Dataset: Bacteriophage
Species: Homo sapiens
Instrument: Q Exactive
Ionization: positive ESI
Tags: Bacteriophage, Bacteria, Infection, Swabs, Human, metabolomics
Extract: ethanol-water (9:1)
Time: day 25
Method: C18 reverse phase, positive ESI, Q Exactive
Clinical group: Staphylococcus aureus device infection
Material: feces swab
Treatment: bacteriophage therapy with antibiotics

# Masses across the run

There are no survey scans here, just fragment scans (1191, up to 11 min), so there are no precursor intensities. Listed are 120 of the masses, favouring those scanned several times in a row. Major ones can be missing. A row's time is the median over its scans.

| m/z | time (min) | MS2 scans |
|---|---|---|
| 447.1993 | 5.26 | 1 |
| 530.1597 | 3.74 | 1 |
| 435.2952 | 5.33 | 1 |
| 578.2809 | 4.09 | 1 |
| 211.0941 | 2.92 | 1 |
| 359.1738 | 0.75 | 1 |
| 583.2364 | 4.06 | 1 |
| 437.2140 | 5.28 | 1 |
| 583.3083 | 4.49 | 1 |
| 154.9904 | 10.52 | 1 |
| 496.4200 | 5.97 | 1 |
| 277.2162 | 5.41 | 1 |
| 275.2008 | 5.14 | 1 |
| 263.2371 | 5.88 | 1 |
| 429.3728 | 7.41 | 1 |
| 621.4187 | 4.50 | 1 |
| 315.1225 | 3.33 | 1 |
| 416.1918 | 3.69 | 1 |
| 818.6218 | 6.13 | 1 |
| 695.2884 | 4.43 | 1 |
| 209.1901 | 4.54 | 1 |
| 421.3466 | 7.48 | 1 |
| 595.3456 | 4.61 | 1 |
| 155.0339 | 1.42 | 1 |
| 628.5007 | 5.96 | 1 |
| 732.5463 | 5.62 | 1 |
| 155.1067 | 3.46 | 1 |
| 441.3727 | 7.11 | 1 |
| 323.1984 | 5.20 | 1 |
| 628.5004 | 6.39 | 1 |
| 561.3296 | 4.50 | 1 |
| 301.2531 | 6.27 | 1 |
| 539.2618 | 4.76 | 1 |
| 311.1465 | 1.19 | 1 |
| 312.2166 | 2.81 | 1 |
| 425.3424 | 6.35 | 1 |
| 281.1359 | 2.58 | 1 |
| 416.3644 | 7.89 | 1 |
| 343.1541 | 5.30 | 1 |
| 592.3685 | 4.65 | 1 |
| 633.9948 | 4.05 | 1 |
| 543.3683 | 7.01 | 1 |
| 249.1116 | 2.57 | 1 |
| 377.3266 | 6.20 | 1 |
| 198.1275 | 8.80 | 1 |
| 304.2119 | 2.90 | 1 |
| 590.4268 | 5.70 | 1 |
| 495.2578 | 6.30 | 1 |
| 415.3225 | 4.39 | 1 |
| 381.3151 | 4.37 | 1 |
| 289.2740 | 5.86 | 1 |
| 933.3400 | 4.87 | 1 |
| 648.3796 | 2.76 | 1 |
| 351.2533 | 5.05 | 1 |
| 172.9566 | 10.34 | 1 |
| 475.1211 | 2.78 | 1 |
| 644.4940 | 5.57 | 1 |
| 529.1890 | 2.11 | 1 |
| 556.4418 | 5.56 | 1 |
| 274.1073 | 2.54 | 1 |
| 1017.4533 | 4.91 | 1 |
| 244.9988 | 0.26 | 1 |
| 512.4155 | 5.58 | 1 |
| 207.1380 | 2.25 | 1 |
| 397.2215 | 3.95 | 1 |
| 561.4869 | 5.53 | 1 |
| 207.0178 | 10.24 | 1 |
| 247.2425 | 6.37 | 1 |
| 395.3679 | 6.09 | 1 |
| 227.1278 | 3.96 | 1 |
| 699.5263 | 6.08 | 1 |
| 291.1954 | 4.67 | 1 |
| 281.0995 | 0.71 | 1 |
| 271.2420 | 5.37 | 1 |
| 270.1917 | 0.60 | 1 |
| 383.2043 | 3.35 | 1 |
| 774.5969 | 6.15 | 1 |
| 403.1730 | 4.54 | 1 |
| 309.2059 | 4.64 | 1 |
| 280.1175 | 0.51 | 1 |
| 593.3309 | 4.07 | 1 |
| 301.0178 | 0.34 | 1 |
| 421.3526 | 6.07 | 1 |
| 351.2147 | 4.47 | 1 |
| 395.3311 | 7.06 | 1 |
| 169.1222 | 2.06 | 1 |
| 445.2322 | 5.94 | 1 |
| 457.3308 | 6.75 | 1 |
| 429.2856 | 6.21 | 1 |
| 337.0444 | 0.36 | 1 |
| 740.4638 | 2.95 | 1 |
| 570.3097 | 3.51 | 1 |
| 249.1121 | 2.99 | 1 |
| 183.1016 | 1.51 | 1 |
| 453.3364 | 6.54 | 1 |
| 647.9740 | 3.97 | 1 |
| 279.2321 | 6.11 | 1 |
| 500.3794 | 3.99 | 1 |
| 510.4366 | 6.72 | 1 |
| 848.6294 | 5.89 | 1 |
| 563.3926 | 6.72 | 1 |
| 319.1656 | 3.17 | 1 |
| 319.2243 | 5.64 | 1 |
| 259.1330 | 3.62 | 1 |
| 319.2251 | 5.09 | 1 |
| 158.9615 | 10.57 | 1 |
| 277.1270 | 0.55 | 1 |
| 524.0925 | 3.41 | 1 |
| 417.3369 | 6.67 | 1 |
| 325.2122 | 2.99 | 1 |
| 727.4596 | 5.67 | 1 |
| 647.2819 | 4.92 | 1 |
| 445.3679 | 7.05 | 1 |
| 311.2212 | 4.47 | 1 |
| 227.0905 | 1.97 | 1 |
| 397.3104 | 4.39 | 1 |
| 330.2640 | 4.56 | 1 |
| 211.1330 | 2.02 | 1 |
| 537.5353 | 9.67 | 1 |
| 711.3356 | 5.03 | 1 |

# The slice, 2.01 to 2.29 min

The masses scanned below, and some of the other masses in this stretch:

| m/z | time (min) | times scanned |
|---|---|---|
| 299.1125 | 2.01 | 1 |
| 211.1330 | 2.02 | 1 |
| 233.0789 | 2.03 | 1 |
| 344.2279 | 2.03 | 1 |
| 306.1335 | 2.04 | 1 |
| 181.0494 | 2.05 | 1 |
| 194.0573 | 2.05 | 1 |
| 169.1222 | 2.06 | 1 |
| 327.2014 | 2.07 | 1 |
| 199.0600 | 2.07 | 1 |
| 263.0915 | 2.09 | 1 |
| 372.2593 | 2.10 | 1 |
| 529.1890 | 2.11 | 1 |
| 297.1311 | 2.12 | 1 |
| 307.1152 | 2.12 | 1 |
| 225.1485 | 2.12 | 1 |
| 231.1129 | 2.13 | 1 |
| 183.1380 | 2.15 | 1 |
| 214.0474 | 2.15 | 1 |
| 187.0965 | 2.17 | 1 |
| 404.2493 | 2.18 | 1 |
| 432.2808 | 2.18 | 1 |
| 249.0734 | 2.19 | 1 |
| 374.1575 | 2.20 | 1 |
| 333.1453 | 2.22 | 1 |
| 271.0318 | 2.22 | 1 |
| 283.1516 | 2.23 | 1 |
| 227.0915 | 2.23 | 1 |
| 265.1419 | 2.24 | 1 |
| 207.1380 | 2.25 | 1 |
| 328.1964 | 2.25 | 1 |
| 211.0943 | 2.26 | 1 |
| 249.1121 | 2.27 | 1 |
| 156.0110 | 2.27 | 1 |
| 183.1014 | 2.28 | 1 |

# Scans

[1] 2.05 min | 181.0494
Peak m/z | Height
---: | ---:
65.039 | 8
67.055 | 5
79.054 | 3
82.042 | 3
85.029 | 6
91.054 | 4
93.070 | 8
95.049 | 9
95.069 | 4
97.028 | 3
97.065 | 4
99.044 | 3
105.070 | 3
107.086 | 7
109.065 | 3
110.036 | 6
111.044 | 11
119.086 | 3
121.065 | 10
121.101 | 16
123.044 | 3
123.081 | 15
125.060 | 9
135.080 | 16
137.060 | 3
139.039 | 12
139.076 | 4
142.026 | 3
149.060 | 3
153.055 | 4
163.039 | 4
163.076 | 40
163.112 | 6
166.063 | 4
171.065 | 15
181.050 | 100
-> Ion formula C9H9O4+; adduct and structure open.

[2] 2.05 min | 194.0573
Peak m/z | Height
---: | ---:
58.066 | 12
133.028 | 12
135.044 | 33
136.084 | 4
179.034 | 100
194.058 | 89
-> Reads as calcium adduct ion (CaC4H14N2O4+).

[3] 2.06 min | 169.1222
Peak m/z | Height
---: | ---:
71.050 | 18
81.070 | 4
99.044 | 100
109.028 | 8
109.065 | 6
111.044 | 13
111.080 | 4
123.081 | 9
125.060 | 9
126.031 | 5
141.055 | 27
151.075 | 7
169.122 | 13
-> Ion C10H17O2+, likely [M+H]+ of C10H16O2; structure open.
Peak formulas, by exact mass: m/z 169.122 C10H17O2+ (precursor); m/z 125.060 C7H9O2+; m/z 123.081 C8H11O+; m/z 111.080 C7H11O+; m/z 111.044 C6H7O2+; m/z 109.065 C7H9O+; m/z 99.044 C5H7O2+; m/z 81.070 C6H9+; m/z 71.050 C4H7O+

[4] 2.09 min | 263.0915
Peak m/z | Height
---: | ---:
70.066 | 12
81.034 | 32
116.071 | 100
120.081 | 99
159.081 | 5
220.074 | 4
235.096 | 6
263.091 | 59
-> Fragments with one fitting formula: 120.081 C8H10N+, 116.071 C5H10NO2+, 81.034 C5H5O+, 70.066 C4H8N+. Commonly read as 120.081 (phenylalanine immonium), though other structures fit.

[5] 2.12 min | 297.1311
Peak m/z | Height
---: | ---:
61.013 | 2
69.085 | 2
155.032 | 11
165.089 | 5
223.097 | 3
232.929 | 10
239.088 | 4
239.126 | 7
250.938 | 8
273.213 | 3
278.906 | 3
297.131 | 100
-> Tentative composition C13H22NaO6+. A better scan would help confirm this.
Peak formulas, by exact mass: m/z 297.131 C13H22NaO6+ (precursor); m/z 239.126 C11H20NaO4+; m/z 239.088 C10H16NaO5+; m/z 223.097 C12H15O4+; m/z 165.089 C8H14NaO2+; m/z 155.032 C5H8NaO4+

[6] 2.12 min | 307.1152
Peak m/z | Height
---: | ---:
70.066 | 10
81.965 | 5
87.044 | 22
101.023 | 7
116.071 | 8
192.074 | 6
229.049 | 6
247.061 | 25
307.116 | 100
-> Fragments with one fitting formula: 116.071 C5H10NO2+, 101.023 C4H5O3+, 87.044 C4H7O2+, 70.066 C4H8N+. Commonly read as 70.066 (proline immonium), though other structures fit.

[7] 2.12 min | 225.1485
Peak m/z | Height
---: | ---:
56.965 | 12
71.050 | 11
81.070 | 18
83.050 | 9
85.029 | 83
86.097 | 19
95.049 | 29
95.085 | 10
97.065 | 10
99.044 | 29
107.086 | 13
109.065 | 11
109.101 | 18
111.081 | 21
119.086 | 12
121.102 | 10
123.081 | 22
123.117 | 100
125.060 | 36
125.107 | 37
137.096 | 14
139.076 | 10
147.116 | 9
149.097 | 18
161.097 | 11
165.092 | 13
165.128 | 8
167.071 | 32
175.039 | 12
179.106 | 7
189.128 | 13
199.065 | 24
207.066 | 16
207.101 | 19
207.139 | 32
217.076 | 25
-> Precursor loses 2 H2O to 189.128. Fragments with one fitting formula: 165.092 C10H13O2+, 137.096 C9H13O+, 125.060 C7H9O2+, 123.117 C9H15+, 123.081 C8H11O+, 121.102 C9H13+, 119.086 C9H11+, 111.081 C7H11O+, 109.101 C8H13+, 109.065 C7H9O+, 107.086 C8H11+, 99.044 C5H7O2+, 97.065 C6H9O+, 95.085 C7H11+, 95.049 C6H7O+, 86.097 C5H12N+, 85.029 C4H5O2+, 83.050 C5H7O+, 81.070 C6H9+, 71.050 C4H7O+. Commonly read as 86.097 (leucine or isoleucine immonium), though other structures fit.

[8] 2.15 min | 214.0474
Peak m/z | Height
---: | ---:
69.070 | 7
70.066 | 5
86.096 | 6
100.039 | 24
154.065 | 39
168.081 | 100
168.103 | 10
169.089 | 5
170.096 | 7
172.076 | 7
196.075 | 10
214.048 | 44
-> Fragments with one fitting formula: 100.039 C4H6NO2+.

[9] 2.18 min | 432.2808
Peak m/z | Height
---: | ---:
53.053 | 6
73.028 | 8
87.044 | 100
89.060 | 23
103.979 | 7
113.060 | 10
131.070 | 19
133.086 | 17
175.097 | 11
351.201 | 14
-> [M+NH4]+ of C18H38O10, probably Nonaethylene glycol, OCCOCCOCCOCCOCCOCCOCCOCCOCCO. Likely class: Organooxygen compounds.
Peak formulas, by exact mass: m/z 351.201 C16H31O8+; m/z 175.097 C8H15O4+; m/z 133.086 C6H13O3+; m/z 131.070 C6H11O3+; m/z 113.060 C6H9O2+; m/z 89.060 C4H9O2+; m/z 87.044 C4H7O2+; m/z 73.028 C3H5O2+
Candidates for C18H38O10 [M+NH4]+, with the chance of each: Nonaethylene glycol, OCCOCCOCCOCCOCCOCCOCCOCCOCCO, p=0.77; other, p=0.23

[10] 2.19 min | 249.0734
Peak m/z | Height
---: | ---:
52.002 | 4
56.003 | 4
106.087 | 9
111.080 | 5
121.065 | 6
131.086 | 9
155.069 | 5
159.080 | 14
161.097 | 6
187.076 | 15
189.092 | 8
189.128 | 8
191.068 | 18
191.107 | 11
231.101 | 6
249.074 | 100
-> Tentative composition C11H14NaO5+. A better scan would help confirm this.

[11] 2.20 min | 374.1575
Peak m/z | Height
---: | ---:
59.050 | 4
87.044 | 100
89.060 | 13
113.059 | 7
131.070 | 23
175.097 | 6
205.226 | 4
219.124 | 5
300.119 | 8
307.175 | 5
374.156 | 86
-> Ion C18H25NNaO6+, likely [M+Na]+ of C18H25NO6; structure open. This ion alone may not settle the call.
Peak formulas, by exact mass: m/z 374.156 C18H25NNaO6+ (precursor); m/z 219.124 C10H19O5+; m/z 175.097 C8H15O4+; m/z 131.070 C6H11O3+; m/z 113.059 C6H9O2+; m/z 89.060 C4H9O2+; m/z 87.044 C4H7O2+; m/z 59.050 C3H7O+

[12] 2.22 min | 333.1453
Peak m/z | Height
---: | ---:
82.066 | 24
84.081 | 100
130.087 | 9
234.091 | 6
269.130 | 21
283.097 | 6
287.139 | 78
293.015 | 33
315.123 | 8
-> Precursor loses CH2O2 to 287.139, CH2O2 + H2O to 269.130. Fragments with one fitting formula: 130.087 C6H12NO2+, 84.081 C5H10N+, 82.066 C5H8N+. Commonly read as 84.081 (lysine or pipecolate immonium), though other structures fit.

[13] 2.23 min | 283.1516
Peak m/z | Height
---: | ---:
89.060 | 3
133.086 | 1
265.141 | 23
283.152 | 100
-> Tentative composition C13H24NaO5+.
Peak formulas, by exact mass: m/z 283.152 C13H24NaO5+ (precursor); m/z 265.141 C13H22NaO4+; m/z 133.086 C6H13O3+; m/z 89.060 C4H9O2+

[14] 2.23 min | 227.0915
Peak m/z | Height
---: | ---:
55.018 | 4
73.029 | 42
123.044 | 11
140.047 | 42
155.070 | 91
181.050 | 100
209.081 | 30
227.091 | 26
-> [M+H]+ of C11H14O5, probably COc1cc(C(=O)CCO)cc(OC)c1O.
Peak formulas, by exact mass: m/z 227.091 C11H15O5+ (precursor); m/z 209.081 C11H13O4+; m/z 181.050 C9H9O4+; m/z 155.070 C8H11O3+; m/z 140.047 C7H8O3+•; m/z 123.044 C7H7O2+; m/z 73.029 C3H5O2+; m/z 55.018 C3H3O+
Candidates for C11H14O5 [M+H]+, with the chance of each: COc1cc(C(=O)CCO)cc(OC)c1O, p=0.73; other, p=0.27

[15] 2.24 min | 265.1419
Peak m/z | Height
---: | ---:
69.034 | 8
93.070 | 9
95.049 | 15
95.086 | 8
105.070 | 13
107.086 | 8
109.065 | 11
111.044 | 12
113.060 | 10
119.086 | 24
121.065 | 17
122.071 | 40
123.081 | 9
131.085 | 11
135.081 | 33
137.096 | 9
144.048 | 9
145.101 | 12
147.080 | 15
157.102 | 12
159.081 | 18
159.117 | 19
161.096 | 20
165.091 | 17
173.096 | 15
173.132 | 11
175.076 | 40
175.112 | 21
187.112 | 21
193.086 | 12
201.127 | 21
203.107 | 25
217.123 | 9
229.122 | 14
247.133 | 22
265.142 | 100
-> Precursor loses 2 H2O to 229.122, CH2O2 + H2O to 201.127. Fragments with one fitting formula: 173.132 C13H17+, 159.117 C12H15+, 157.102 C12H13+, 145.101 C11H13+, 137.096 C9H13O+, 135.081 C9H11O+, 131.085 C10H11+, 123.081 C8H11O+, 122.071 C6H8N3+, 121.065 C8H9O+, 119.086 C9H11+, 113.060 C6H9O2+, 111.044 C6H7O2+, 109.065 C7H9O+, 107.086 C8H11+, 105.070 C8H9+, 95.086 C7H11+, 95.049 C6H7O+, 93.070 C7H9+, 69.034 C4H5O+.

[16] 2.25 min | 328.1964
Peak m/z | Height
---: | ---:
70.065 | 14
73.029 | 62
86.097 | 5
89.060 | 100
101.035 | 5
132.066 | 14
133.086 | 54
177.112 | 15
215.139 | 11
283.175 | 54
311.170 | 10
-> [M+NH4]+ of C13H26O8, probably O=COCCOCCOCCOCCOCCOCCO. Likely class: Carboxylic acids and derivatives.
Peak formulas, by exact mass: m/z 311.170 C13H27O8+; m/z 283.175 C12H27O7+; m/z 177.112 C8H17O4+; m/z 133.086 C6H13O3+; m/z 89.060 C4H9O2+; m/z 73.029 C3H5O2+
Candidates for C13H26O8 [M+NH4]+, with the chance of each: O=COCCOCCOCCOCCOCCOCCO, p=0.73; other, p=0.27

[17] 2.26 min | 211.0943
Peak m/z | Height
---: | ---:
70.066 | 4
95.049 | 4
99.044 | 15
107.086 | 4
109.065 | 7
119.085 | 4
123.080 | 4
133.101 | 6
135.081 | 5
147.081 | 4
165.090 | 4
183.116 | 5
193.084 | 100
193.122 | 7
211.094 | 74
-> Ion C9H16NaO4+, likely [M+Na]+ of C9H16O4; structure open.
Peak formulas, by exact mass: m/z 211.094 C9H16NaO4+ (precursor); m/z 193.084 C9H14NaO3+; m/z 135.081 C9H11O+; m/z 123.080 C8H11O+; m/z 119.085 C9H11+; m/z 109.065 C7H9O+; m/z 107.086 C8H11+; m/z 99.044 C5H7O2+; m/z 95.049 C6H7O+
Candidates for C9H16O4 [M+Na]+, with the chance of each: Azelaic acid, O=C(O)CCCCCCCC(=O)O, p=0.30; Eucommiol, OCCC1C(CO)=C(CO)CC1O, p=0.05; other, p=0.65

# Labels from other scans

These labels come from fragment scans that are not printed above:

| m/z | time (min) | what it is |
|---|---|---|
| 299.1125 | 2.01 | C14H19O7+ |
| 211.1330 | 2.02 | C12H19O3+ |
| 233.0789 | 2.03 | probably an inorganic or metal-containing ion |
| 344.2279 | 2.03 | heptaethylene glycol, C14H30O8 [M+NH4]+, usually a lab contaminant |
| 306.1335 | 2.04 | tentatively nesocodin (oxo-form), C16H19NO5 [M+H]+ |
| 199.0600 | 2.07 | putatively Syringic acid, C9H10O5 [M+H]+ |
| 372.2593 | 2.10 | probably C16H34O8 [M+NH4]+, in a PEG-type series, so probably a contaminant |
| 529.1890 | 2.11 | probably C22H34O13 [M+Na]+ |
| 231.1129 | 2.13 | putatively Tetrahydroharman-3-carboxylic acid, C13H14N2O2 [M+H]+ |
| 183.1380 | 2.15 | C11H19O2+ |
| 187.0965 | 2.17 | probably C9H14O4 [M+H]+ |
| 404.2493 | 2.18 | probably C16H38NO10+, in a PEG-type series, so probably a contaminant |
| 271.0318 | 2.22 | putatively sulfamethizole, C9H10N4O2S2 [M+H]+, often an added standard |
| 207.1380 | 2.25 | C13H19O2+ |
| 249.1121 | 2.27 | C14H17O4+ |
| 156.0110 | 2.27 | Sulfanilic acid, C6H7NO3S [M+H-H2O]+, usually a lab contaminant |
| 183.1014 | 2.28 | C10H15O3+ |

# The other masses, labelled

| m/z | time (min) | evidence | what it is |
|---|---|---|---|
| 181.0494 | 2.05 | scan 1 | probably C9H9O4+ |
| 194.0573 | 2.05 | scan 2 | probably a calcium adduct ion |
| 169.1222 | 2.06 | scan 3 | probably C10H16O2 [M+H]+ |
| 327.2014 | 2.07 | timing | probably [M+H]+ of the molecule that gives 344.2279 (heptaethylene glycol), usually a lab contaminant |
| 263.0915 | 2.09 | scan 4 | unassigned |
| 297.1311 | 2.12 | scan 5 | tentatively C13H22NaO6+ |
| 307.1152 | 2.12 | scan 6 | unassigned |
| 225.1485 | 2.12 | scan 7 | unassigned |
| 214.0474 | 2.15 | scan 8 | unassigned |
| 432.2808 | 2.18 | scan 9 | likely Nonaethylene glycol, C18H38O10 [M+NH4]+, usually a lab contaminant |
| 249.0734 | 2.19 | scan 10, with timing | probably [M+Na]+ of the molecule that gives 227.0915 (likely COc1cc(C(=O)CCO)cc(OC)c1O) |
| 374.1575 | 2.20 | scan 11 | probably C18H25NO6 [M+Na]+ |
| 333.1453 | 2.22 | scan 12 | unassigned |
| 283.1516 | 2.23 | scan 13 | tentatively C13H24NaO5+ |
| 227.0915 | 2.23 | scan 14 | likely COc1cc(C(=O)CCO)cc(OC)c1O, C11H14O5 [M+H]+ |
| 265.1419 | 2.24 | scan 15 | unassigned |
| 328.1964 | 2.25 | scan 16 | likely O=COCCOCCOCCOCCOCCOCCO, C13H26O8 [M+NH4]+, usually a lab contaminant |
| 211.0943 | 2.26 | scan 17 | probably C9H16O4 [M+Na]+ |

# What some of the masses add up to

- At 2.03 min, 2 masses probably come from one molecule, heptaethylene glycol (C14H30O8), usually a lab contaminant: 344.2279 [M+NH4]+ and 327.2014 [M+H]+.
- At 2.23 min, 2 masses probably come from one molecule, likely COc1cc(C(=O)CCO)cc(OC)c1O (C11H14O5): 227.0915 [M+H]+ and 249.0734 [M+Na]+.